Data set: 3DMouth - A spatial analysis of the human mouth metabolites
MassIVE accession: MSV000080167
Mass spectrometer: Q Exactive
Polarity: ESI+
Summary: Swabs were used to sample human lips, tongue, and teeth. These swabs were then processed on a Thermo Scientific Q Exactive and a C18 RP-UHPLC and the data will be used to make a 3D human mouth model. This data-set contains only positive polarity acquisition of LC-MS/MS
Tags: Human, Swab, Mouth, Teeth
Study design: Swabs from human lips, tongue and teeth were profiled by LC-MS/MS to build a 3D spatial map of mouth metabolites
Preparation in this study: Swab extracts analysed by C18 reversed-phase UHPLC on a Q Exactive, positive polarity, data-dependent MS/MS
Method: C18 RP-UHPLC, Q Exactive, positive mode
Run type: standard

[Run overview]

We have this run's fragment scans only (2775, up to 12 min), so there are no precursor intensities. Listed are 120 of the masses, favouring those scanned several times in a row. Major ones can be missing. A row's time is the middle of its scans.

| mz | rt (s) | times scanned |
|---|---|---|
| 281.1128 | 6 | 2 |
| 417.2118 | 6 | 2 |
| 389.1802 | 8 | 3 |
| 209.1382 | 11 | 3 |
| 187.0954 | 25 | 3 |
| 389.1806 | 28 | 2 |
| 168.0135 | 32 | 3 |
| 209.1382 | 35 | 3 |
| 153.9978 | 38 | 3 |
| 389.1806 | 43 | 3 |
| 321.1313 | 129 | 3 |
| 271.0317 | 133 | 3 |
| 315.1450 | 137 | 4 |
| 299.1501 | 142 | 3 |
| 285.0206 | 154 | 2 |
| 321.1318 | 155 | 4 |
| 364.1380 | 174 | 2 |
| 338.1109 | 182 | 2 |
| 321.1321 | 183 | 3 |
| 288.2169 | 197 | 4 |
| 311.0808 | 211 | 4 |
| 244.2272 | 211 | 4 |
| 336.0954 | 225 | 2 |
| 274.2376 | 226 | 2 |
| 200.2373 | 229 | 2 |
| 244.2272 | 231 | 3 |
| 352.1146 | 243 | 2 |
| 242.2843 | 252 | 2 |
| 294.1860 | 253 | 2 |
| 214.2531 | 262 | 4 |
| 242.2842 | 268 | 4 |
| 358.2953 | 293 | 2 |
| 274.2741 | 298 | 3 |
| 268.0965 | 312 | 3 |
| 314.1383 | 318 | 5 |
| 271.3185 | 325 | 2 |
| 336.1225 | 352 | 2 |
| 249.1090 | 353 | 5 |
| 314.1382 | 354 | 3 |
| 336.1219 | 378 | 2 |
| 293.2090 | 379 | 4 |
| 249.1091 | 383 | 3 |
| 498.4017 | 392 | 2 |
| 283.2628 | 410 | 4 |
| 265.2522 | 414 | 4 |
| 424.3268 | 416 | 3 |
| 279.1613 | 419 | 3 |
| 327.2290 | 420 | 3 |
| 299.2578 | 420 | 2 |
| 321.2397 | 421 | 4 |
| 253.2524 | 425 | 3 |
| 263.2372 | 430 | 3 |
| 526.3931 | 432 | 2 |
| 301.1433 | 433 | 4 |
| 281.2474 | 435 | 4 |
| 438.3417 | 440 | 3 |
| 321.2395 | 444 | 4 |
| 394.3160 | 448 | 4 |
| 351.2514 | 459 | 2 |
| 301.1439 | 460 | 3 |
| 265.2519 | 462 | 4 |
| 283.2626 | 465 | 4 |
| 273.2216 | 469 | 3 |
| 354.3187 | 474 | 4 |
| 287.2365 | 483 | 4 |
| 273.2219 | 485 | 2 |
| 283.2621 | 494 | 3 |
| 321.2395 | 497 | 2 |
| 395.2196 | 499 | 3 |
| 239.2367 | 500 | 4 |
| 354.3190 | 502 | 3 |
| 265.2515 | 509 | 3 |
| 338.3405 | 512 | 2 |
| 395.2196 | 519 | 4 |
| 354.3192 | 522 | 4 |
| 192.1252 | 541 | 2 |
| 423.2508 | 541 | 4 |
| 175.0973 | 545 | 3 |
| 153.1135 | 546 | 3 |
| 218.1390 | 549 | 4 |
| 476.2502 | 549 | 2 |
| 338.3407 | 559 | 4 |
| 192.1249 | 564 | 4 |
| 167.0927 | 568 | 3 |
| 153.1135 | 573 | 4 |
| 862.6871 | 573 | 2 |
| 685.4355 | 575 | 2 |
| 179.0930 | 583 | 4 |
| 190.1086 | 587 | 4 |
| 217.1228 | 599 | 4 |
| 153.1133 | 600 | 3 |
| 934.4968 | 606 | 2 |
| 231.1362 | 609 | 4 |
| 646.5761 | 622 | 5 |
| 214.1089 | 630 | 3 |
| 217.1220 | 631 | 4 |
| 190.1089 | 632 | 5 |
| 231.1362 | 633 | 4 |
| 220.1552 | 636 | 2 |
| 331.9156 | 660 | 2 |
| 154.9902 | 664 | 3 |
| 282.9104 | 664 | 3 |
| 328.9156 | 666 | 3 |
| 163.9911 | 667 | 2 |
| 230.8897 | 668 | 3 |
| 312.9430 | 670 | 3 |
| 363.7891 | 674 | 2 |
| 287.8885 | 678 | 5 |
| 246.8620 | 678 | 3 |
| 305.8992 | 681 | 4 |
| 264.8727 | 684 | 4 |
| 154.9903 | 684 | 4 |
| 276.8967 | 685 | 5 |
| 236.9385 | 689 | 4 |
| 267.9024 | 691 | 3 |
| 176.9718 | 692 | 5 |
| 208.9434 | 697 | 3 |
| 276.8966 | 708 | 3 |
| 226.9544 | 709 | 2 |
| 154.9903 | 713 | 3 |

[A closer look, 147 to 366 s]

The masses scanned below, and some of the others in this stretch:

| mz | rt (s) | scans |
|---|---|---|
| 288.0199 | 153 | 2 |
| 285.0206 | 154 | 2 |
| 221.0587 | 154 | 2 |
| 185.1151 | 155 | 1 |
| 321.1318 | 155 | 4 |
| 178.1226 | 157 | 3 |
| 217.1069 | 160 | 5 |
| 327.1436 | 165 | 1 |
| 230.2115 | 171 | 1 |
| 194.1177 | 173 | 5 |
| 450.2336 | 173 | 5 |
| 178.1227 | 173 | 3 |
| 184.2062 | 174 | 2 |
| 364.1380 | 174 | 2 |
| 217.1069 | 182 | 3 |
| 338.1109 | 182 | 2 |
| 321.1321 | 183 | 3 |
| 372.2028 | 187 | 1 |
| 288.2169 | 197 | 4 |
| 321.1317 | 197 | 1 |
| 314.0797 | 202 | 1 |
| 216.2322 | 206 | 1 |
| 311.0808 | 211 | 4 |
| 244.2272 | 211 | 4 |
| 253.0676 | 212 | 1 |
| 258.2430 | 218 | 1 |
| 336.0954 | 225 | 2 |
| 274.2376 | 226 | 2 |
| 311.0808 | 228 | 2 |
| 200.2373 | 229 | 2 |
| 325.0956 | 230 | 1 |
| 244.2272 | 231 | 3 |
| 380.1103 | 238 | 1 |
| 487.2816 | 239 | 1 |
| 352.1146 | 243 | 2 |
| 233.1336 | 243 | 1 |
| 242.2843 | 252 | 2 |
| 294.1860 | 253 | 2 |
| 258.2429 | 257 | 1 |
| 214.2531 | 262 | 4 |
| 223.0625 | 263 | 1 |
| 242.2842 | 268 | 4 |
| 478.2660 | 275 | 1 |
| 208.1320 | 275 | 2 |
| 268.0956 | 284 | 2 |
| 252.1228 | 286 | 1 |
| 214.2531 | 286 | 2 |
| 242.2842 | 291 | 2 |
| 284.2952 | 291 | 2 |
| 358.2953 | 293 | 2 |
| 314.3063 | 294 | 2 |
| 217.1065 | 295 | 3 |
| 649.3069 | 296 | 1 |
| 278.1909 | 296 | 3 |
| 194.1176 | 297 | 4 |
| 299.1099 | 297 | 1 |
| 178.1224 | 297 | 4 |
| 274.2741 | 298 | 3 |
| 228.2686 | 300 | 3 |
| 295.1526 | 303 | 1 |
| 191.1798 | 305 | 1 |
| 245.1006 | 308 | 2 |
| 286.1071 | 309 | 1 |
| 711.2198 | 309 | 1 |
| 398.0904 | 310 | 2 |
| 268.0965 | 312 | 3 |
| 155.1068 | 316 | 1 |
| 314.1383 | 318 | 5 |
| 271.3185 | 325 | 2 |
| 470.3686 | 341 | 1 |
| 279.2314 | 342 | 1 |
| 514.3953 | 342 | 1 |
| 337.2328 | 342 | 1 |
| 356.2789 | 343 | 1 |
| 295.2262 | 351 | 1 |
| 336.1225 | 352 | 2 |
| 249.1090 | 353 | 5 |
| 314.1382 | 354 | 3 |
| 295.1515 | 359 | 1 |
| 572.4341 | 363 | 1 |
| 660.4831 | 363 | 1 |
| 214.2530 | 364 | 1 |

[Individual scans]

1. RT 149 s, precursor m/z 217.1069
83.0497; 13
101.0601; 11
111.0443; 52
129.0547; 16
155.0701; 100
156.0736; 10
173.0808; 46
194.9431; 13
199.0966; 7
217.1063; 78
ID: Fragments: 155.0701 C8H11O3+, 111.0443 C6H7O2+. Ion formula C10H17O5+; adduct and structure open. (p = 0.99)

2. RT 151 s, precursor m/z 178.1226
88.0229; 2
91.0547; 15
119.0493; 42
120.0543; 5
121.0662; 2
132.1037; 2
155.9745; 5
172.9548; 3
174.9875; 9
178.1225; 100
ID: Ion formula C11H16NO+; adduct and structure open. (p = 1.00)

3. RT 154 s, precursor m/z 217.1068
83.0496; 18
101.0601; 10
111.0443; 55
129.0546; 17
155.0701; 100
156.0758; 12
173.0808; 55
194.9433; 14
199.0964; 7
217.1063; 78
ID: Ion formula C10H17O5+; adduct and structure open. (p = 0.99)

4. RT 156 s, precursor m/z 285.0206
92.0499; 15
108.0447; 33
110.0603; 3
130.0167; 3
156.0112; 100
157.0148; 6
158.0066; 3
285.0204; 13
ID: Assigned product ions: 156.0112 C6H6NO2S+, 108.0447 C6H6NO+, 92.0499 C6H6N+. Level 2: Sulfachloropyridazine | C10H9ClN4O2S | [M+H]+ | Nc1ccc(S(=O)(=O)Nc2ccc(Cl)nn2)cc1 Could also be Sulfaclozine (Nc1ccc(S(=O)(=O)Nc2cncc(Cl)n2)cc1).

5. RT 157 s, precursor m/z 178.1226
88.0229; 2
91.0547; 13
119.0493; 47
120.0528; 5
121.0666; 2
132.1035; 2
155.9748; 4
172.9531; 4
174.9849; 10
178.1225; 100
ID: Peaks explained: 119.0493 C8H7O+, 91.0547 C7H7+. Ion formula C11H16NO+; adduct and structure open. (p = 1.00)

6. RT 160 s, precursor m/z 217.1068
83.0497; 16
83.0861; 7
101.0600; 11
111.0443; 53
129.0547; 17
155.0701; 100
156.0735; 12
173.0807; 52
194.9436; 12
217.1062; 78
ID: Peaks explained: 173.0807 C8H13O4+, 155.0701 C8H11O3+, 111.0443 C6H7O2+. Ion formula C10H17O5+; adduct and structure open. (p = 0.99)

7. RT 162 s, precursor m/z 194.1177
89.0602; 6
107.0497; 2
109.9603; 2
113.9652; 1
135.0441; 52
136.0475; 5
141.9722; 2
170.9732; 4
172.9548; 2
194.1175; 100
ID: Peaks explained: 135.0441 C8H7O2+, 107.0497 C7H7O+. Ion formula C11H16NO2+; adduct and structure open. (p = 0.99)

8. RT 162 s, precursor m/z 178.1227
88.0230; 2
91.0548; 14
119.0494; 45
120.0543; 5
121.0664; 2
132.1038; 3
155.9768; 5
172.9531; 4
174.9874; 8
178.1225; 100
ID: Assigned product ions: 121.0664 C8H9O+, 119.0494 C8H7O+, 91.0548 C7H7+. Ion formula C11H16NO+; adduct and structure open. (p = 1.00)

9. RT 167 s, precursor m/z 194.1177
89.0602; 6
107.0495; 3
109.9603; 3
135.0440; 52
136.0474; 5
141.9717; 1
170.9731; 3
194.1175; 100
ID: Assigned product ions: 135.0440 C8H7O2+, 107.0495 C7H7O+. Ion formula C11H16NO2+; adduct and structure open. (p = 0.99)

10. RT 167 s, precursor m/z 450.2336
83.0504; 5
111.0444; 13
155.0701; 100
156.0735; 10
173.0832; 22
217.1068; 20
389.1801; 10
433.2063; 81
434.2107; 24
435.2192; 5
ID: Assigned ions: 433.2063 C20H33O10+, 217.1068 C10H17O5+, 155.0701 C8H11O3+, 111.0444 C6H7O2+. Ion formula C20H36NO10+; adduct and structure open. (p = 0.99)

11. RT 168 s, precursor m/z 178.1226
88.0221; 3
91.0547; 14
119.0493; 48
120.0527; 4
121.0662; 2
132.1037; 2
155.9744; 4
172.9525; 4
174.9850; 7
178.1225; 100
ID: Fragment formulas: 121.0662 C8H9O+, 119.0493 C8H7O+, 91.0547 C7H7+. Ion formula C11H16NO+; adduct and structure open. (p = 1.00)

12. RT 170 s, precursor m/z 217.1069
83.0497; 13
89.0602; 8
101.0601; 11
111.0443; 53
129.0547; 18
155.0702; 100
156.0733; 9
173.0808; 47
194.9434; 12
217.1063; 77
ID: Assigned product ions: 173.0808 C8H13O4+, 155.0702 C8H11O3+, 129.0547 C6H9O3+, 111.0443 C6H7O2+, 101.0601 C5H9O2+, 83.0497 C5H7O+. Ion formula C10H17O5+; adduct and structure open. (p = 0.99)

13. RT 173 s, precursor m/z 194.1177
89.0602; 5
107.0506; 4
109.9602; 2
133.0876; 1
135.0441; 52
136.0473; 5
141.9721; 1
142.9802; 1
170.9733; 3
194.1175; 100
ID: Assigned product ions: 135.0441 C8H7O2+, 107.0506 C7H7O+. Ion formula C11H16NO2+; adduct and structure open. (p = 0.99)

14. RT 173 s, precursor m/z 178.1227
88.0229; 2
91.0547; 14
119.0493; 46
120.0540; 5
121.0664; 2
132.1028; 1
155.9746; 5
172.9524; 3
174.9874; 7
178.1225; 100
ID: Assigned ions: 119.0493 C8H7O+, 91.0547 C7H7+. Ion formula C11H16NO+; adduct and structure open. (p = 1.00)

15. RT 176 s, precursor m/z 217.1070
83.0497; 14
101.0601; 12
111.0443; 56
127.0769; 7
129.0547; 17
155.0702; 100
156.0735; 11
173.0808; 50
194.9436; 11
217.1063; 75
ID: Fragments: 173.0808 C8H13O4+, 155.0702 C8H11O3+, 129.0547 C6H9O3+, 111.0443 C6H7O2+. Ion formula C10H17O5+; adduct and structure open. (p = 0.99)

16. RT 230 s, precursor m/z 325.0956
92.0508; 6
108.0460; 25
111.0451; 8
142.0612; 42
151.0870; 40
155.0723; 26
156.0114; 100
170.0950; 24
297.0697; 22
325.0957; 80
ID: Peaks explained: 156.0114 C6H6NO2S+, 142.0612 C5H8N3O2+. Likely formula C13H16N4O4S ([M+H]+, ion C13H17N4O4S+). (p = 0.95). Class: Benzene and substituted derivatives.
Structure candidates for C13H16N4O4S [M+H]+, most likely first: CCOc1nc(NS(=O)(=O)c2ccc(N)cc2)cc(OC)n1 (in silico) (9%); CCOc1cc(NS(=O)(=O)c2ccc(N)cc2)nc(OC)n1 (in silico) (5%); CCOc1cc(OC)nc(NS(=O)(=O)c2ccc(N)cc2)n1 (in silico) (3%); other (83%)

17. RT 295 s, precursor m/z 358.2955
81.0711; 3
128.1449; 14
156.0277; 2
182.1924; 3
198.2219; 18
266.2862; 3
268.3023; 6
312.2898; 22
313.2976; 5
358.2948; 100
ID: Fragment formulas: 312.2898 C19H38NO2+, 268.3023 C18H38N+, 198.2219 C13H28N+, 182.1924 C12H24N+, 128.1449 C8H18N+, 81.0711 C6H9+. Ion formula C20H40NO4+; adduct and structure open. (p = 0.94) Class: Carboxylic acids and derivatives.

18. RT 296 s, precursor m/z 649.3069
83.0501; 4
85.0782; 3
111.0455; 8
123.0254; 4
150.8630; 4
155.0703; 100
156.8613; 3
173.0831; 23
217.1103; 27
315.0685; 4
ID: Ion formula C30H49O15+; adduct and structure open. Another ion of the same compound would help confirm this. (p = 0.93)

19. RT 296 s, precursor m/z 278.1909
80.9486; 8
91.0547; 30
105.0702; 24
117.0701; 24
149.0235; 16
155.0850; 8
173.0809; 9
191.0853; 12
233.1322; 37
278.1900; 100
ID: Assigned product ions: 233.1322 C18H17+, 117.0701 C9H9+, 105.0702 C8H9+, 91.0547 C7H7+. Ion formula C20H24N+; adduct and structure open. (p = 1.00)

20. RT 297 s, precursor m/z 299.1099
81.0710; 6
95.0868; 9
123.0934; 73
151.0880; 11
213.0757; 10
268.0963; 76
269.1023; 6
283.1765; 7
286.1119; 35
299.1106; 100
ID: Fragments with one fitting formula: 123.0934 C7H11N2+, 95.0868 C7H11+, 81.0710 C6H9+. No confident formula. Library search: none.

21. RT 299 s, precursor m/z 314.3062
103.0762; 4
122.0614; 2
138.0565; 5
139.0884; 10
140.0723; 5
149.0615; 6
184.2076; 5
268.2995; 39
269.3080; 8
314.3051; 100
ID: Fragment formulas: 268.2995 C18H38N+, 184.2076 C12H26N+, 103.0762 C5H11O2+. Likely formula C19H39NO2 ([M+H]+, ion C19H40NO2+). (p = 0.85). Class: Carboxylic acids and derivatives.
Structure candidates for C19H39NO2 [M+H]+, most likely first: CCCCCCCCCCCC(NCCCCCC)C(=O)O (in silico) (15%); other (85%)

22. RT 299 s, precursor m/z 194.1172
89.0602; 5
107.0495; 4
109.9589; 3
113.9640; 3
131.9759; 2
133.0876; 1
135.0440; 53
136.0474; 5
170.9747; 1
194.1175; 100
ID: Peaks explained: 135.0440 C8H7O2+, 107.0495 C7H7O+. Ion formula C11H16NO2+; adduct and structure open. (p = 0.99)

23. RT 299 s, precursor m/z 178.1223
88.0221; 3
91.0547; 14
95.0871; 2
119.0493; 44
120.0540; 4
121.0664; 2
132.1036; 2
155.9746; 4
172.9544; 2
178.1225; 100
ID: Fragment formulas: 119.0493 C8H7O+, 95.0871 C7H11+, 91.0547 C7H7+. Ion formula C11H16NO+; adduct and structure open. (p = 1.00)

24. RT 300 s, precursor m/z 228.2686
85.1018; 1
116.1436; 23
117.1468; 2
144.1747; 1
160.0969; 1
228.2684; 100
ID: Ion formula C15H34N+; adduct and structure open. (p = 0.98)

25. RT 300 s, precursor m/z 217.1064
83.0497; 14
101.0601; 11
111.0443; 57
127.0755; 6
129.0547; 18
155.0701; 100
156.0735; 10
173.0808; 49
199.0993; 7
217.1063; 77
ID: Assigned ions: 173.0808 C8H13O4+, 155.0701 C8H11O3+, 129.0547 C6H9O3+, 111.0443 C6H7O2+, 101.0601 C5H9O2+, 83.0497 C5H7O+. Ion formula C10H17O5+; adduct and structure open. (p = 0.99)

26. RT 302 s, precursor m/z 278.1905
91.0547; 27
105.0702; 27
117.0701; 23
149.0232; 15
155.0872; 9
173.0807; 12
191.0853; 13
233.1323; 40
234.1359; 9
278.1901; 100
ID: Fragments: 233.1323 C18H17+, 105.0702 C8H9+, 91.0547 C7H7+. Ion formula C20H24N+; adduct and structure open. (p = 1.00) Class: Dibenzocycloheptenes.

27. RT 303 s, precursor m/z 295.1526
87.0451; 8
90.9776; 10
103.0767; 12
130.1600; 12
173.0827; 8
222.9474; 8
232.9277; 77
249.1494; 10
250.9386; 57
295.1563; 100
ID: Precursor loses CH2O2 to 249.1494. Fragments with one fitting formula: 130.1600 C8H20N+, 87.0451 C4H7O2+. No confident formula. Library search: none.

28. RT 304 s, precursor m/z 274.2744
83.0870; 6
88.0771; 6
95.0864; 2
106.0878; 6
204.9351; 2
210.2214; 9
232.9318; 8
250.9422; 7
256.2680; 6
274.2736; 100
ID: Assigned ions: 210.2214 C14H28N+, 95.0864 C7H11+, 83.0870 C6H11+. Ion formula C16H36NO2+; adduct and structure open. (p = 0.98)

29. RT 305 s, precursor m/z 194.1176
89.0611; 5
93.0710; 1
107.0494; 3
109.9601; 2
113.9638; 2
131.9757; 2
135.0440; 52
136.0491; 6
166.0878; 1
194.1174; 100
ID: Assigned ions: 135.0440 C8H7O2+, 107.0494 C7H7O+. Ion formula C11H16NO2+; adduct and structure open. (p = 0.99)

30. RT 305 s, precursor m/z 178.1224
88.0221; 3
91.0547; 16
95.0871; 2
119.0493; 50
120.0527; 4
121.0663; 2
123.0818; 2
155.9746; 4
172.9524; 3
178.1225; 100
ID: Peaks explained: 121.0663 C8H9O+, 119.0493 C8H7O+, 95.0871 C7H11+, 91.0547 C7H7+. Ion formula C11H16NO+; adduct and structure open. (p = 1.00)

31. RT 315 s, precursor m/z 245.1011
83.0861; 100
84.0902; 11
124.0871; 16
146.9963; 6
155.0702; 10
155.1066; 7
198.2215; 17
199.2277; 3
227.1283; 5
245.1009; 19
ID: Fragments with one fitting formula: 83.0861 C6H11+. Formula candidates: C12H13N4O2+, score 0.08. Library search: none.

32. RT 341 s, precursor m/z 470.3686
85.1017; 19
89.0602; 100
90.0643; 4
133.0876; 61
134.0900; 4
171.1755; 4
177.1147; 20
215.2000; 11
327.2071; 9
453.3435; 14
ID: Assigned product ions: 453.3435 C23H49O8+, 215.2000 C13H27O2+, 133.0876 C6H13O3+, 89.0602 C4H9O2+, 85.1017 C6H13+. Ion formula C23H52NO8+; adduct and structure open. (p = 0.99) Class: Organooxygen compounds.

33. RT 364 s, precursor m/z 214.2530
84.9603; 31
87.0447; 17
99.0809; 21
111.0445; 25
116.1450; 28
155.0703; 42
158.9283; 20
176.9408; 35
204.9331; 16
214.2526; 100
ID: Best ion formula, uncertain: C14H32N+. The call may need more than this one scan. Much of the strong signal is not assigned to this ion.

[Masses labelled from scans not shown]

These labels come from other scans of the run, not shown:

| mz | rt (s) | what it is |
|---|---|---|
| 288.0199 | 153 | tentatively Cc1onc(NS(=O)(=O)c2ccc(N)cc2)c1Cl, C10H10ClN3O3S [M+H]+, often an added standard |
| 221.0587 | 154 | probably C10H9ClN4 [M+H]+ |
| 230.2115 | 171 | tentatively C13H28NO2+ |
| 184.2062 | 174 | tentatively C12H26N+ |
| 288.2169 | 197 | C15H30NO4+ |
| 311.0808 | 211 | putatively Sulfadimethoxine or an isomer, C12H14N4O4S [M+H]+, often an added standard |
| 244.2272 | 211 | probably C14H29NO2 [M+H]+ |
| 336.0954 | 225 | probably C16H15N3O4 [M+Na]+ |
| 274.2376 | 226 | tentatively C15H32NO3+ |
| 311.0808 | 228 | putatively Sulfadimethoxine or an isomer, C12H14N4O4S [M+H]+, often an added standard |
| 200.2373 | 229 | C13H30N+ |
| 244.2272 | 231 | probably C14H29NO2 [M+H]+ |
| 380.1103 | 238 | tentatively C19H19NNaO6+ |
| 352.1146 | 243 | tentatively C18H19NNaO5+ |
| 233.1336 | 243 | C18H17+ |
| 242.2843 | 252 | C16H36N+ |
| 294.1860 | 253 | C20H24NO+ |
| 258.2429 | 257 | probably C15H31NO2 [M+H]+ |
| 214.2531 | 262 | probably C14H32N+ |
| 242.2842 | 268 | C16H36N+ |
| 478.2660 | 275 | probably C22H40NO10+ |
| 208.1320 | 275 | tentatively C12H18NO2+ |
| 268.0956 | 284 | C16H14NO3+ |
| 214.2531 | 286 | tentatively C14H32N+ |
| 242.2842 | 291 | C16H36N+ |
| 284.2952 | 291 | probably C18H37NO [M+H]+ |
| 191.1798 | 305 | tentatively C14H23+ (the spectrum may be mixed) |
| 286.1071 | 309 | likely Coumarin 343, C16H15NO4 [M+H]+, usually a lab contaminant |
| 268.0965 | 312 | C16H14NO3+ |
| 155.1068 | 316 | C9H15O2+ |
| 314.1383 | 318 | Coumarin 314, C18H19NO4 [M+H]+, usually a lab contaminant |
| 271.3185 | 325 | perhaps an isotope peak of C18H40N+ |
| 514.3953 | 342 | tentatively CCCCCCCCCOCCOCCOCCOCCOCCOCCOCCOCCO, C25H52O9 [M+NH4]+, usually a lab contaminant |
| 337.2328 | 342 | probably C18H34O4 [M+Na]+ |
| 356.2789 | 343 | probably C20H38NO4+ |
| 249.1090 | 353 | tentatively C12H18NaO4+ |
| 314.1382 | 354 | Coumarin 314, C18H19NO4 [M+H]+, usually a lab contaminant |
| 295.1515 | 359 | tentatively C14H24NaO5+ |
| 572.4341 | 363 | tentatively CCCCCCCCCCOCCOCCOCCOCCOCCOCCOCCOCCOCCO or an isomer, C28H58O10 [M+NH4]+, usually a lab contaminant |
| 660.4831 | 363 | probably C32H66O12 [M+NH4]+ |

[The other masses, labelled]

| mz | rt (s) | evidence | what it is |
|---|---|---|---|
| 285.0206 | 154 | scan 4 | putatively Sulfachloropyridazine or an isomer, C10H9ClN4O2S [M+H]+, often an added standard |
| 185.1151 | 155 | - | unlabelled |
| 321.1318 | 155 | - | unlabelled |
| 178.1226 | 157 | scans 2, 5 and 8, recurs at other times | C11H16NO+ (perhaps background, or a peak's tail) |
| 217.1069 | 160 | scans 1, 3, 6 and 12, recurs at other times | C10H17O5+ (perhaps background, or a peak's tail) |
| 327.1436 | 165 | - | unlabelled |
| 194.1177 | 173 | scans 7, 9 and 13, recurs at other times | C11H16NO2+ (perhaps background, or a peak's tail) |
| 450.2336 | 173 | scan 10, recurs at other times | C20H36NO10+ (perhaps background, or a peak's tail) |
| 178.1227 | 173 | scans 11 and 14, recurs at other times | C11H16NO+ (perhaps background, or a peak's tail) |
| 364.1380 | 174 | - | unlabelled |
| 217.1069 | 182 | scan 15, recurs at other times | C10H17O5+ (perhaps background, or a peak's tail) |
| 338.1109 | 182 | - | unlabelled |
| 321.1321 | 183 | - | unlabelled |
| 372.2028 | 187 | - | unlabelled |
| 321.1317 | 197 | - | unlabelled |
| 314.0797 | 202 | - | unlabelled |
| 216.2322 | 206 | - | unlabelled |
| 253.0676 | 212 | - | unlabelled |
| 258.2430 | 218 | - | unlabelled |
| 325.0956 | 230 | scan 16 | probably C13H16N4O4S [M+H]+ |
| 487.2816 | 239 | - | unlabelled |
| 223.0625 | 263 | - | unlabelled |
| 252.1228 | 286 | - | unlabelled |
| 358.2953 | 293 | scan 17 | C20H40NO4+ |
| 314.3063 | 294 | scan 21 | probably C19H39NO2 [M+H]+ |
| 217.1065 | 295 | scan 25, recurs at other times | C10H17O5+ (perhaps background, or a peak's tail) |
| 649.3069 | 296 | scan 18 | probably C30H49O15+ |
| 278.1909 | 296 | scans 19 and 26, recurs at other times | C20H24N+ (perhaps background, or a peak's tail) |
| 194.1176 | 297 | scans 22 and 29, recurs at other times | C11H16NO2+ (perhaps background, or a peak's tail) |
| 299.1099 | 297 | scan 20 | unlabelled |
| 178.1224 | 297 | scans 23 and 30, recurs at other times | C11H16NO+ (perhaps background, or a peak's tail) |
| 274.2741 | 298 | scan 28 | C16H36NO2+ |
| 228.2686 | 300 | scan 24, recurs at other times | C15H34N+ (perhaps background, or a peak's tail) |
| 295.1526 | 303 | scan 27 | unlabelled |
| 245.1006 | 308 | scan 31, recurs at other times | unlabelled (perhaps background, or a peak's tail) |
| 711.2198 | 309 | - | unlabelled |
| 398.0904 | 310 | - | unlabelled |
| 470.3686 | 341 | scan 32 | C23H52NO8+ |
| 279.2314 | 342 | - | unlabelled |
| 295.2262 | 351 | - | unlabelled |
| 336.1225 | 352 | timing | probably [M+Na]+ of the molecule that gives 314.1382 (Coumarin 314), usually a lab contaminant |
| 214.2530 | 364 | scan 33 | tentatively C14H32N+ (the spectrum may be mixed) |

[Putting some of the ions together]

- At 354 s, 2 masses probably come from one molecule, Coumarin 314 (C18H19NO4), usually a lab contaminant: 314.1382 [M+H]+ and 336.1225 [M+Na]+.